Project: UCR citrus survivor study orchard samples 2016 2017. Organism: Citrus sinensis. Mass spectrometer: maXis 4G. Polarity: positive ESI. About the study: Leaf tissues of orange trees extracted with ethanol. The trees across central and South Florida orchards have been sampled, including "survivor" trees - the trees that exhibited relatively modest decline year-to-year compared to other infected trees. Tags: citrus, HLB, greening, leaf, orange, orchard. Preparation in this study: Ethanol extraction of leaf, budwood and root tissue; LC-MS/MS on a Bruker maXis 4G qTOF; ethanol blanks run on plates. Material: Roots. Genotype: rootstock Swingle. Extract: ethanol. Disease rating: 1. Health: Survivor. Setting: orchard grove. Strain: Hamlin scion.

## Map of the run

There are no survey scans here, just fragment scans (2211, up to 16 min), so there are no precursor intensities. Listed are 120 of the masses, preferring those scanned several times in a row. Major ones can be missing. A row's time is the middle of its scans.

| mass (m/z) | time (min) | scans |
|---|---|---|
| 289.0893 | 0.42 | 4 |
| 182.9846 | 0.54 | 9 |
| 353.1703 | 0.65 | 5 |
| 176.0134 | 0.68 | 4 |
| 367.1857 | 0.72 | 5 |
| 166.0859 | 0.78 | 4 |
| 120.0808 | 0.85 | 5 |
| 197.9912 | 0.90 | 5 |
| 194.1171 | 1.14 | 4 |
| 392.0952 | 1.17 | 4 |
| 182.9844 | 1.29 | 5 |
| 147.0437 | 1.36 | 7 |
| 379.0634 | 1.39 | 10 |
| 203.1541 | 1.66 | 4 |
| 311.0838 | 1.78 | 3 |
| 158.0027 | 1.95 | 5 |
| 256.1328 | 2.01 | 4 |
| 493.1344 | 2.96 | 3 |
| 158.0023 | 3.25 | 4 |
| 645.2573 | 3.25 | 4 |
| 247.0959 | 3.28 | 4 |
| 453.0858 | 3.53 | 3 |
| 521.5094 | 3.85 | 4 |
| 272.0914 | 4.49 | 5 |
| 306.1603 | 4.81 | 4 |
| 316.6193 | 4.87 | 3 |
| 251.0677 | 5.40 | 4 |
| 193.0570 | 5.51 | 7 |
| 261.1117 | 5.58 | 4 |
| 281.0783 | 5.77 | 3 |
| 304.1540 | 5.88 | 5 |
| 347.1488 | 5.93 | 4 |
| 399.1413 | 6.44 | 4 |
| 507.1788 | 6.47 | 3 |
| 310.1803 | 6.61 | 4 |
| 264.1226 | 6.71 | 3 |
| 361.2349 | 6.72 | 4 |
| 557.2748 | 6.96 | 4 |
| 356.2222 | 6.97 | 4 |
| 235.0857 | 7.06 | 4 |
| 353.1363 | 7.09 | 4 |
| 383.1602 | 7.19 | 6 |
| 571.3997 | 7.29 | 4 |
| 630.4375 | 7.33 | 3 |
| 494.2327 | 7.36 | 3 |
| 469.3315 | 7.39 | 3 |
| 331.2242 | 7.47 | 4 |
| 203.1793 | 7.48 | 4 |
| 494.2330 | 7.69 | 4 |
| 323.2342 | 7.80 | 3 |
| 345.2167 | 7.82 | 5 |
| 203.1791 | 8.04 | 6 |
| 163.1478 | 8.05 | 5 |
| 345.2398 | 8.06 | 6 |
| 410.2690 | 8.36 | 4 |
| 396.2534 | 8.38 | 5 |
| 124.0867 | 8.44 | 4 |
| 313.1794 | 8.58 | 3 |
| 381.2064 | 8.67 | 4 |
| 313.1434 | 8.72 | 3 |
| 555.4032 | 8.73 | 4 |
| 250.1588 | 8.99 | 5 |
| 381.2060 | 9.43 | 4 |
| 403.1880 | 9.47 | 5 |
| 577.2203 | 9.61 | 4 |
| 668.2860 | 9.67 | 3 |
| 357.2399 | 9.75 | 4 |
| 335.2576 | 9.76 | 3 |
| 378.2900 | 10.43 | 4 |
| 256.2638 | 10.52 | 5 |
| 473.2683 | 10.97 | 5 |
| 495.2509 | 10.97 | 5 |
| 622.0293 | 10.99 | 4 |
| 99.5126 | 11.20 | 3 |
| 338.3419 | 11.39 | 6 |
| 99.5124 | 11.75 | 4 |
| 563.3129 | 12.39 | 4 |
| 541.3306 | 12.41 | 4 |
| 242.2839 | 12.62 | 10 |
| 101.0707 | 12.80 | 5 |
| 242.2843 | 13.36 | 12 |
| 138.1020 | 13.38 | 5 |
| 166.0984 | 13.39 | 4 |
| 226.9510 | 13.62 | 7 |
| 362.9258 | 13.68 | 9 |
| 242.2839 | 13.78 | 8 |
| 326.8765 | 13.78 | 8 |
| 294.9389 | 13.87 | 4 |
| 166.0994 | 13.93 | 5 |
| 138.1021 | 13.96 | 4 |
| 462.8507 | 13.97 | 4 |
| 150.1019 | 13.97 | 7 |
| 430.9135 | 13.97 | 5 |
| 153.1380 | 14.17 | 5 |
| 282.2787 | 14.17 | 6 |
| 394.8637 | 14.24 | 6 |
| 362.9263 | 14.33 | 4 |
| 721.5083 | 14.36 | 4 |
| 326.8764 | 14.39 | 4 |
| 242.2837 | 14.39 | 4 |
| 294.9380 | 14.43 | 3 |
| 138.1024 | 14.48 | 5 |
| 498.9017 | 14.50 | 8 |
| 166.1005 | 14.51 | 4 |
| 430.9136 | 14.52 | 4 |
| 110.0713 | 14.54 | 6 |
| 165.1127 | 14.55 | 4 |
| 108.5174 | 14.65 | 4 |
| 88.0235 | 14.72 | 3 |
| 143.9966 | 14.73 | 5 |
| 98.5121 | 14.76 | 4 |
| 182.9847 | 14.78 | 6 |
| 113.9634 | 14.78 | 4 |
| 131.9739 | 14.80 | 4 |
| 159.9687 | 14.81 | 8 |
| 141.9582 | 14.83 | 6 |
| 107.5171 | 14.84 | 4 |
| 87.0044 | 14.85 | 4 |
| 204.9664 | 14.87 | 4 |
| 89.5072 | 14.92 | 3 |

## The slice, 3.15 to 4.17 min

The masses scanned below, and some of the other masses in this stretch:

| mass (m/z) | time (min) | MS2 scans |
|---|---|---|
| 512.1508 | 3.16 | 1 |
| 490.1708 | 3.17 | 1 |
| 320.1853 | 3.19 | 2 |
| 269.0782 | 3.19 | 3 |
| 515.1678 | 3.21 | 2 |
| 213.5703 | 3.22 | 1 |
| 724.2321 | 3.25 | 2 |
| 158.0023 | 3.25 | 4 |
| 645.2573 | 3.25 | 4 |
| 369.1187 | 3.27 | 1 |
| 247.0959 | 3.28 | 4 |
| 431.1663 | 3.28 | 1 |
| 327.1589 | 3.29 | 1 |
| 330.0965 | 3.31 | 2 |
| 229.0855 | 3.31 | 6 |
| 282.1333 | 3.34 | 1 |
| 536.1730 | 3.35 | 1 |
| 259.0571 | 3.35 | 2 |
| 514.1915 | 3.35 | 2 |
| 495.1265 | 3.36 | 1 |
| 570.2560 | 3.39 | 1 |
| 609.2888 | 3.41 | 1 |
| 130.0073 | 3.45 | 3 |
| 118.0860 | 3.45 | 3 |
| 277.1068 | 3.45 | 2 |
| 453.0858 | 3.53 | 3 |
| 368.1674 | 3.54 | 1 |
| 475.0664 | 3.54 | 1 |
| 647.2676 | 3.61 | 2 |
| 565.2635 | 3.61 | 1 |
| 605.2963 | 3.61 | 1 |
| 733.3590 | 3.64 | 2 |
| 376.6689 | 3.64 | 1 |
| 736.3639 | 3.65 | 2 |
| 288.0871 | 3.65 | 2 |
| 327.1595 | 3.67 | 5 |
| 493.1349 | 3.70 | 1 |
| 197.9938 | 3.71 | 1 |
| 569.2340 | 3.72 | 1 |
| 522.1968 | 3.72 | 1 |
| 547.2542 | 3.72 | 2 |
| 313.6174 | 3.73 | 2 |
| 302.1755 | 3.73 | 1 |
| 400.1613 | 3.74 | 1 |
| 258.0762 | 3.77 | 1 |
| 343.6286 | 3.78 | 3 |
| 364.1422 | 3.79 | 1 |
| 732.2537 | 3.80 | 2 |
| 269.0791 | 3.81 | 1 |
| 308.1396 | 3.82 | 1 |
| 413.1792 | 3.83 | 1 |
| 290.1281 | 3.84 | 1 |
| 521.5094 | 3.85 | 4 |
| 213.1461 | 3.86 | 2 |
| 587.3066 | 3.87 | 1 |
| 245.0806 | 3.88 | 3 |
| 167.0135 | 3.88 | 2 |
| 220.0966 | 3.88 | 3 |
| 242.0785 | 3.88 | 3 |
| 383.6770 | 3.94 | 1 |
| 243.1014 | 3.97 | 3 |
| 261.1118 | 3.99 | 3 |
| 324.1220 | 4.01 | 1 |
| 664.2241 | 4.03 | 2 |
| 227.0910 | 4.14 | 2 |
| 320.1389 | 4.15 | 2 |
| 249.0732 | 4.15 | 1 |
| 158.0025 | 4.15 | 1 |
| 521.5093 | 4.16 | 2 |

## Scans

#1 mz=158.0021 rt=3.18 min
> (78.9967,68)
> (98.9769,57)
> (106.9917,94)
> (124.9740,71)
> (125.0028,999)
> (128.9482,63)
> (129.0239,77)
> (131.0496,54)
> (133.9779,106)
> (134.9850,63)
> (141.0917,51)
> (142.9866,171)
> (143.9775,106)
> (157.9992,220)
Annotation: Likely inorganic or metal-containing ion. This scan alone may not settle the call. (p = 0.75)

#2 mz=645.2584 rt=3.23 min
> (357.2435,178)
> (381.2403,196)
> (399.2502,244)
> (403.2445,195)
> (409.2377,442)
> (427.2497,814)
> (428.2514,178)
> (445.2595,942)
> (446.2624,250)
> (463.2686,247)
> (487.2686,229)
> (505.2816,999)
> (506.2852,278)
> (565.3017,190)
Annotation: C30H45O13S+; most likely C30H44O13S as [M+H]+. No structure assigned. (p = 0.80).
Peak formulas, by exact mass: 565.3017 C30H45O10+ loss of SO3 | 399.2502 C25H35O4+ | 381.2403 C25H33O3+

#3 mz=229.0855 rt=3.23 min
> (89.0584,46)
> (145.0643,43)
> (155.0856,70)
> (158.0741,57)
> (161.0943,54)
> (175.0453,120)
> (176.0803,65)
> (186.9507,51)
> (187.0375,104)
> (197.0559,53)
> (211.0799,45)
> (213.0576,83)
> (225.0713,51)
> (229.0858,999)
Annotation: Tentative composition C14H13O3+. May be an in-source fragment.

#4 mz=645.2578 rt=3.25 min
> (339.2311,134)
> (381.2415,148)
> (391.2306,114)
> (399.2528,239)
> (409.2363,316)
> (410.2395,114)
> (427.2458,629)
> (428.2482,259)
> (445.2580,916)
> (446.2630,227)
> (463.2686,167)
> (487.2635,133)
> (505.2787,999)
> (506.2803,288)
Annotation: C30H45O13S+; most likely C30H44O13S as [M+H]+. No structure assigned. (p = 0.80).
Peak formulas, by exact mass: 487.2635 C28H39O7+ | 427.2458 C26H35O5+ | 339.2311 C23H31O2+

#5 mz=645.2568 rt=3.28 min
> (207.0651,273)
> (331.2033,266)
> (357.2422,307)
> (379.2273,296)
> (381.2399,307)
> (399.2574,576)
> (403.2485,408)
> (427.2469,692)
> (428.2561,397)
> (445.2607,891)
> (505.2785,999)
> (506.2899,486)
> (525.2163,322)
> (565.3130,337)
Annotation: C30H45O13S+; most likely C30H44O13S as [M+H]+. No structure assigned. This scan alone may not settle the call. (p = 0.76).
Peak formulas, by exact mass: 525.2163 C26H37O9S+ | 381.2399 C25H33O3+ | 331.2033 C24H27O+ | 207.0651 C11H11O4+

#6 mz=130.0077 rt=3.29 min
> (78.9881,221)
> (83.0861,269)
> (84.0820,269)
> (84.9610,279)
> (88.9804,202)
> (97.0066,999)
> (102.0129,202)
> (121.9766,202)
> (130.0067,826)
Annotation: Neutral losses: CO to 102.0129. No confident formula. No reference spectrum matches.

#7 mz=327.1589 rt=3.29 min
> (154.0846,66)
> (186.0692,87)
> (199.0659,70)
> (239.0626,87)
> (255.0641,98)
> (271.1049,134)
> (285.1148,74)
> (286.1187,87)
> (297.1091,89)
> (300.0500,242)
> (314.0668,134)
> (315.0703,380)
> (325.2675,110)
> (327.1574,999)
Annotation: Tentative composition C20H23O4+. This scan alone may not settle the call. Much of the strong signal is not assigned to this ion.

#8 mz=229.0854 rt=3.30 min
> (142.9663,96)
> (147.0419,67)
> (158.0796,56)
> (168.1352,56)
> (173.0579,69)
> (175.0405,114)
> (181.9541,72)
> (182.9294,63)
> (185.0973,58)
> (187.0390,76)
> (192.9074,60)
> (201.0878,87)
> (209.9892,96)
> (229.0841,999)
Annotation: Tentative composition C14H13O3+. May be an in-source fragment.

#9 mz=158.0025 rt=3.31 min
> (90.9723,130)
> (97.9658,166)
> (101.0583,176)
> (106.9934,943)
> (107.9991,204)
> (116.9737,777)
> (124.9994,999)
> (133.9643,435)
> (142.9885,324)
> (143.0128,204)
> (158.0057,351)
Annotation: Likely inorganic or metal-containing ion. This scan alone may not settle the call. (p = 0.75)

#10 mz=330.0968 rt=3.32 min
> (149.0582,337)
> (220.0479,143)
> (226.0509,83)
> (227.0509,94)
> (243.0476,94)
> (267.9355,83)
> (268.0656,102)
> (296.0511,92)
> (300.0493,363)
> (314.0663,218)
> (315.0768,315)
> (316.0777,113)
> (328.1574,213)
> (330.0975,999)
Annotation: Tentative composition C17H16NO6+.

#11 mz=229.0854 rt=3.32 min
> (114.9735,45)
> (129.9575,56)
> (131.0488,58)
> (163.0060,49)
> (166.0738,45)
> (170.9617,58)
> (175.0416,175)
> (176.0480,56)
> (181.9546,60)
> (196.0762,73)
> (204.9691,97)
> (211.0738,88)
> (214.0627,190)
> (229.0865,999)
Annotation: Tentative composition C14H13O3+. May be an in-source fragment.

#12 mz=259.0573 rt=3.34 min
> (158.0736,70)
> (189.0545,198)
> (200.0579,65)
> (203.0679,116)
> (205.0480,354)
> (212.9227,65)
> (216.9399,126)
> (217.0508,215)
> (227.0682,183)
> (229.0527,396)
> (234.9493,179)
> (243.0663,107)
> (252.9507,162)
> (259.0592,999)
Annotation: The ion is C12H12NaO5+. Another ion of the same compound would help confirm this.

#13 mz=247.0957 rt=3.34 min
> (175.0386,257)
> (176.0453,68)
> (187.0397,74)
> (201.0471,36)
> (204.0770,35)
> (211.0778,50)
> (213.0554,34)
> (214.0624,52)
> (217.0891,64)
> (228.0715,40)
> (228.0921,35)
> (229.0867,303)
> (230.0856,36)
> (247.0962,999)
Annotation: The ion is C14H15O4+. (p = 1.00). Likely class: Coumarins and derivatives.
Structure candidates for C14H14O4 [M+H]+, most likely first: Aegelinol, CC1(C)Oc2cc3oc(=O)ccc3cc2CC1O, p=0.16 | Marmesin, CC(C)(O)C1Cc2cc3ccc(=O)oc3cc2O1, p=0.13 | CC1(C)Oc2ccc3ccc(=O)oc3c2CC1O, p=0.09 | none of these, p=0.62
Peak formulas, by exact mass: 247.0962 C14H15O4+ (precursor) | 229.0867 C14H13O3+ loss of H2O | 213.0554 C13H9O3+ | 187.0397 C11H7O3+ loss of C3H8O | 175.0386 C10H7O3+ loss of C4H8O

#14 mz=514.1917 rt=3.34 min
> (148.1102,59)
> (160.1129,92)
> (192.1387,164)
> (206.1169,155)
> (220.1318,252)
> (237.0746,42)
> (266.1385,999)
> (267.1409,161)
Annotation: Tentative composition C23H32NO12+. Another ion of the same compound would help confirm this. (p = 0.55).
Peak formulas, by exact mass: 266.1385 C14H20NO4+ | 237.0746 C12H13O5+ | 220.1318 C13H18NO2+ | 206.1169 C12H16NO2+ | 192.1387 C12H18NO+ | 160.1129 C11H14N+

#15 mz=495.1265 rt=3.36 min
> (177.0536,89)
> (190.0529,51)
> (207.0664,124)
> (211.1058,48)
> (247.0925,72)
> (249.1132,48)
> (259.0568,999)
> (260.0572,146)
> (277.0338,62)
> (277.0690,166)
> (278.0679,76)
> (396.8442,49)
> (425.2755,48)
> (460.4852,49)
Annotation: The ion is C24H24NaO10+. (p = 0.95).
Peak formulas, by exact mass: 277.0338 C13H9O7+ | 259.0568 C12H12NaO5+ | 249.1132 C14H17O4+ | 247.0925 C12H16NaO4+ | 207.0664 C11H11O4+ | 177.0536 C10H9O3+

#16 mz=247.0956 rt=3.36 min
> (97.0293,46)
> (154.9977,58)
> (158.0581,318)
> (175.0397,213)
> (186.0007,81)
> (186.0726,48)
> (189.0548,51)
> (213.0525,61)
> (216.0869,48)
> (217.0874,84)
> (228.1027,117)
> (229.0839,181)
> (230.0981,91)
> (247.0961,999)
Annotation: Tentative composition C14H15O4+. (p = 0.85). Likely class: Coumarins and derivatives.
Structure candidates for C14H14O4 [M+H]+, most likely first: Aegelinol, CC1(C)Oc2cc3oc(=O)ccc3cc2CC1O, p=0.06 | CC1(C)Oc2ccc3oc(=O)ccc3c2CC1O, p=0.05 | Marmesin, CC(C)(O)C1Cc2cc3ccc(=O)oc3cc2O1, p=0.03 | none of these, p=0.86
Peak formulas, by exact mass: 247.0961 C14H15O4+ (precursor) | 229.0839 C14H13O3+ loss of H2O | 217.0874 C13H13O3+ loss of CH2O | 213.0525 C13H9O3+ | 189.0548 C11H9O3+ loss of C3H6O | 175.0397 C10H7O3+ loss of C4H8O | 97.0293 C5H5O2+

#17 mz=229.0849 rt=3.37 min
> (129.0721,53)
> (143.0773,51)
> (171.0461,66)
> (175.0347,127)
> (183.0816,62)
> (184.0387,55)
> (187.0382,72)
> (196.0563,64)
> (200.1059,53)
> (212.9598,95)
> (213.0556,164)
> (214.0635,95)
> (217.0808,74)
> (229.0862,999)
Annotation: Tentative composition C14H13O3+.

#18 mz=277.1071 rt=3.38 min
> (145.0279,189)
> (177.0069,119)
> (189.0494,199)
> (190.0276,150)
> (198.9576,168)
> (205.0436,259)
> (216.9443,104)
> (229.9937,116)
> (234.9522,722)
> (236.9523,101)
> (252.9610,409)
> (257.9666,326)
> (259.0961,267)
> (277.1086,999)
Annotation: Tentative composition C15H17O5+. Much of the strong signal is not assigned to this ion.

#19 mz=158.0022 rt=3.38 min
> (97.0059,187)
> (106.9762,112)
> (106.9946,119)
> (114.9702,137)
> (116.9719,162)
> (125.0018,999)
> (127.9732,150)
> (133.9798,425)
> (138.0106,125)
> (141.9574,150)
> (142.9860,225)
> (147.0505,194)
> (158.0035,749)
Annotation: Likely inorganic or metal-containing ion. This scan alone may not settle the call. (p = 0.73)

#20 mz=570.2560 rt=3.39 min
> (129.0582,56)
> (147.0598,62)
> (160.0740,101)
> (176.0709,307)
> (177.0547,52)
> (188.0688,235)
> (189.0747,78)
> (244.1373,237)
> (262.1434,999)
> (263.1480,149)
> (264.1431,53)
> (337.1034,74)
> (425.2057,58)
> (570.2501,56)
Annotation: C27H40NO12+; most likely C27H39NO12 as [M+H]+. No structure assigned. (p = 0.92).
Peak formulas, by exact mass: 570.2501 C27H40NO12+ (precursor) | 264.1431 C11H22NO6+ | 262.1434 C15H20NO3+ | 188.0688 C11H10NO2+ | 177.0547 C10H9O3+ | 176.0709 C10H10NO2+ | 160.0740 C10H10NO+

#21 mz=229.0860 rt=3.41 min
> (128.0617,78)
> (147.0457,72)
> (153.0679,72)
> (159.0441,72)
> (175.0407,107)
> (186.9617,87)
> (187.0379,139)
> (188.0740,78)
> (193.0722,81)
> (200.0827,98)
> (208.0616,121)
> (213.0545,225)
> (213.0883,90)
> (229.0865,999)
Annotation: C14H13O3+; most likely C14H12O3 as [M+H]+. No structure assigned.

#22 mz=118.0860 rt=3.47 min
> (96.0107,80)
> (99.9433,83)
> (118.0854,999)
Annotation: Tentative composition C5H12NO2+. This scan alone may not settle the call.

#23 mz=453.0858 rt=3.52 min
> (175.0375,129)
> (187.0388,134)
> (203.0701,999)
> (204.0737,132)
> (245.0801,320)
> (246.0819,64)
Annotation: Candidate ion formulas, none certain: C21H17N4O6S+ 0.10. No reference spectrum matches.

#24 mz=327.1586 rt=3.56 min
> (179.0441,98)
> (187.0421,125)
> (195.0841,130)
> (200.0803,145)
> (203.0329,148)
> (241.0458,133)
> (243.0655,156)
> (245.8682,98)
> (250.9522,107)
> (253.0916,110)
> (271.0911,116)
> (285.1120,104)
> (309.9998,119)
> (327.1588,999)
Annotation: Tentative composition C20H23O4+.

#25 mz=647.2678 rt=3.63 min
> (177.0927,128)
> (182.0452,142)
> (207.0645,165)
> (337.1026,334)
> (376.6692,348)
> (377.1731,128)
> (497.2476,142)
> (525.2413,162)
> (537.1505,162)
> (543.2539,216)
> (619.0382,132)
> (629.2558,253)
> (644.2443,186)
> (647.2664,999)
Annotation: Tentative composition C31H44NaO13+. This scan alone may not settle the call. (p = 0.72).
Peak formulas, by exact mass: 647.2664 C31H44NaO13+ (precursor) | 629.2558 C31H42NaO12+ loss of H2O | 525.2413 C28H38NaO8+ | 497.2476 C27H38NaO7+ | 377.1731 C22H26NaO4+ | 207.0645 C11H11O4+

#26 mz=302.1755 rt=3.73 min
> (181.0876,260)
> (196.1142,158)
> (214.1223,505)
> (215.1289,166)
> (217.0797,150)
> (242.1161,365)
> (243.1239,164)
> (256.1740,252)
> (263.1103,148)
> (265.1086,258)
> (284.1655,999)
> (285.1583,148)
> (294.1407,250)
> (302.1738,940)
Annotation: The ion is C18H24NO3+. (p = 0.97).
Peak formulas, by exact mass: 302.1738 C18H24NO3+ (precursor) | 284.1655 C18H22NO2+ loss of H2O | 242.1161 C15H16NO2+ loss of C3H8O | 214.1223 C14H16NO+ loss of C4H8O2

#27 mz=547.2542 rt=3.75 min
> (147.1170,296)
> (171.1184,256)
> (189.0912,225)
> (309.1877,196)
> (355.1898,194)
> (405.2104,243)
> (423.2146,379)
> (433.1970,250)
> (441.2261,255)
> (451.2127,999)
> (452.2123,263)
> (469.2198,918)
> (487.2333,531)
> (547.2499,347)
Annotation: The ion is C29H39O10+. (p = 0.99).
Peak formulas, by exact mass: 547.2499 C29H39O10+ (precursor) | 487.2333 C27H35O8+ loss of C2H4O2 | 469.2198 C27H33O7+ loss of C2H6O3 | 451.2127 C27H31O6+ | 441.2261 C26H33O6+ | 433.1970 C27H29O5+ | 423.2146 C26H31O5+ | 405.2104 C19H33O9+ | 355.1898 C22H27O4+ | 309.1877 C14H29O7+ | 189.0912 C12H13O2+ | 147.1170 C11H15+

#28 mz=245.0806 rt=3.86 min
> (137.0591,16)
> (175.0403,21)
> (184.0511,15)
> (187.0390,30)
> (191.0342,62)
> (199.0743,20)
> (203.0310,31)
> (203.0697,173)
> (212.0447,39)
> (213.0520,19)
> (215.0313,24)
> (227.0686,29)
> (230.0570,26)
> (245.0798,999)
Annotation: The ion is C14H13O4+. (p = 1.00). Likely class: Coumarins and derivatives.
Peak formulas, by exact mass: 245.0798 C14H13O4+ (precursor) | 227.0686 C14H11O3+ loss of H2O | 203.0697 C12H11O3+ loss of C2H2O | 199.0743 C13H11O2+ loss of CH2O2 | 191.0342 C10H7O4+ loss of C4H6 | 187.0390 C11H7O3+ loss of C3H6O | 137.0591 C8H9O2+

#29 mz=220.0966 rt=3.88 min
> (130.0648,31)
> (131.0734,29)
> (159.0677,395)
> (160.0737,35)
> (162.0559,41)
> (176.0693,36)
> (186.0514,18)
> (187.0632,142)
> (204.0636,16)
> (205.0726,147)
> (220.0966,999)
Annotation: The ion is C12H14NO3+. (p = 1.00).
Peak formulas, by exact mass: 220.0966 C12H14NO3+ (precursor) | 204.0636 C11H10NO3+ loss of CH4 | 176.0693 C10H10NO2+ loss of C2H4O | 162.0559 C9H8NO2+ loss of C3H6O | 130.0648 C9H8N+ loss of C3H6O3

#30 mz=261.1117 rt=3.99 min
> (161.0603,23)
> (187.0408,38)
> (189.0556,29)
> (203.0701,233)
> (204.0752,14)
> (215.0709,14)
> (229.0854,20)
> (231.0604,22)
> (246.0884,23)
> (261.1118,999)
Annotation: C15H17O4+; most likely C15H16O4 as [M+H]+. No structure assigned. (p = 0.97).
Structure candidates for C15H16O4 [M+H]+, most likely first: Suberenol, COc1cc2oc(=O)ccc2cc1C=CC(C)(C)O, p=0.22 | none of these, p=0.78
Peak formulas, by exact mass: 261.1118 C15H17O4+ (precursor) | 229.0854 C14H13O3+ loss of CH4O | 215.0709 C13H11O3+ loss of C2H6O | 203.0701 C12H11O3+ loss of C3H6O | 189.0556 C11H9O3+ loss of C4H8O | 161.0603 C10H9O2+

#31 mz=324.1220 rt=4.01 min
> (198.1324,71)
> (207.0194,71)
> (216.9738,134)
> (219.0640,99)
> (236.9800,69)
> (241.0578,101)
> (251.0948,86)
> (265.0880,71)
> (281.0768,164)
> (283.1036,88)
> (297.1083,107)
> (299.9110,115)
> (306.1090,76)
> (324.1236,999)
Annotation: Tentative composition C19H18NO4+.

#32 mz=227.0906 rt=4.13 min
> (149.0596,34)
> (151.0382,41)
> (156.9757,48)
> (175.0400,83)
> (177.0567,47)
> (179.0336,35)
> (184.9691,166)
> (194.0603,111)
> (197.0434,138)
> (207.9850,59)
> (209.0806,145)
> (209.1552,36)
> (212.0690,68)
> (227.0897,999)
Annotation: Tentative composition C11H15O5+.

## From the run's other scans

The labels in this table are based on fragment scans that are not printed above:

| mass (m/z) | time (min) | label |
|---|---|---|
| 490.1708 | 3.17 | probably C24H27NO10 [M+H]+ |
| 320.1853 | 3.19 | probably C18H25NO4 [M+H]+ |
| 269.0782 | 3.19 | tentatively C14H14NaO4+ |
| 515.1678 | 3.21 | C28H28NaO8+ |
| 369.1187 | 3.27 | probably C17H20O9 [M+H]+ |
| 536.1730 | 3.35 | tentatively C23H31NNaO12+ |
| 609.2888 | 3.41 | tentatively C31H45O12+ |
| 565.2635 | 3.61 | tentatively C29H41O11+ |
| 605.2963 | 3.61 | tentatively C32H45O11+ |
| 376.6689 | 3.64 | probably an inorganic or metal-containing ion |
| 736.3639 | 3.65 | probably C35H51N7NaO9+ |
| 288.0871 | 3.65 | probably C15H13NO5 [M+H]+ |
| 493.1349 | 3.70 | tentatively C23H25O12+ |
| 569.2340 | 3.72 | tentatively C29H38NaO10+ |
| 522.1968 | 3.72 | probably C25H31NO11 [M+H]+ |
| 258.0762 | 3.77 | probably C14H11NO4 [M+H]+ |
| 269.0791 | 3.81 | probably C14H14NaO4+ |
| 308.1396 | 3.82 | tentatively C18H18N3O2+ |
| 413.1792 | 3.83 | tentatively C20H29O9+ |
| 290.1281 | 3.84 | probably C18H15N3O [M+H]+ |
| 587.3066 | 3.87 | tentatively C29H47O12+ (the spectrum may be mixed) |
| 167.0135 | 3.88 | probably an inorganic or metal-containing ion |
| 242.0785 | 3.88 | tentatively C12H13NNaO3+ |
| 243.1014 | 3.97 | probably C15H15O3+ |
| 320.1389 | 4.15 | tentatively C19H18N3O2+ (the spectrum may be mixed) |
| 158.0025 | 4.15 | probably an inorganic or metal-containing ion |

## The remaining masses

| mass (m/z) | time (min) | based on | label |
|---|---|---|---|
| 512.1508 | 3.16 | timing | probably [M+Na]+ of the molecule that gives 490.1708 (C24H27NO10) |
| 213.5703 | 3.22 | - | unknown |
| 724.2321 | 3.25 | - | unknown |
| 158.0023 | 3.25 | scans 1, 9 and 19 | probably an inorganic or metal-containing ion |
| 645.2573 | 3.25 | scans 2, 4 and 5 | probably C30H44O13S [M+H]+ |
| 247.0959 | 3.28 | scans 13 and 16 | C14H15O4+ |
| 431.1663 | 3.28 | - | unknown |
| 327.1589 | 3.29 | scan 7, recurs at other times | tentatively C20H23O4+ (the spectrum may be mixed) (perhaps background, or a peak's tail) |
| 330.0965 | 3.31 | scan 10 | tentatively C17H16NO6+ |
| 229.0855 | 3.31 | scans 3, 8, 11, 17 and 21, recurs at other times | probably C14H12O3 [M+H]+ (perhaps background, or a peak's tail) |
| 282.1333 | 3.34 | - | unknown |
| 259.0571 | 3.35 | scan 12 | probably C12H12NaO5+ |
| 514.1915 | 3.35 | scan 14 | tentatively C23H32NO12+ |
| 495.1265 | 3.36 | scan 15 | C24H24NaO10+ |
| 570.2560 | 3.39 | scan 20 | probably C27H39NO12 [M+H]+ |
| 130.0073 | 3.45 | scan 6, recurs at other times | unknown (perhaps background, or a peak's tail) |
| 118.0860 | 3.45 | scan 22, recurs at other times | tentatively C5H12NO2+ (perhaps background, or a peak's tail) |
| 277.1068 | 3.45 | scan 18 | tentatively C15H17O5+ (the spectrum may be mixed) |
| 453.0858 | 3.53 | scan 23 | unknown |
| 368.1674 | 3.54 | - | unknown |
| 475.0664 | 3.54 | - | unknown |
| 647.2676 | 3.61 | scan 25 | tentatively C31H44NaO13+ |
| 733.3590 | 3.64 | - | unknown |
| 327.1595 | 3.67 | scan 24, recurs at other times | tentatively C20H23O4+ (perhaps background, or a peak's tail) |
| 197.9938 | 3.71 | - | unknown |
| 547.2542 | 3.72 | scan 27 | C29H39O10+ |
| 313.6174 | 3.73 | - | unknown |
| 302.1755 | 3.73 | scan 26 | C18H24NO3+ |
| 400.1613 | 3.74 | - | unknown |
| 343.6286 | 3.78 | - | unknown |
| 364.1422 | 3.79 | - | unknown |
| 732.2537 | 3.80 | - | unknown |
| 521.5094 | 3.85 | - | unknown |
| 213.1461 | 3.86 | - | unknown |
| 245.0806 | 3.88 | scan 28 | C14H13O4+ |
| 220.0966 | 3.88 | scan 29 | C12H14NO3+ |
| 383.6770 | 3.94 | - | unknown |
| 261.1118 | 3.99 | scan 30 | probably C15H16O4 [M+H]+ |
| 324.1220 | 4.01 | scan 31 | tentatively C19H18NO4+ |
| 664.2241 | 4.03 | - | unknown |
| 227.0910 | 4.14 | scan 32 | tentatively C11H15O5+ |
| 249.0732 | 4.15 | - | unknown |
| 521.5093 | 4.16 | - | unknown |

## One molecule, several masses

- At 3.17 min, 2 masses probably come from one molecule, C24H27NO10: 490.1708 [M+H]+ and 512.1508 [M+Na]+.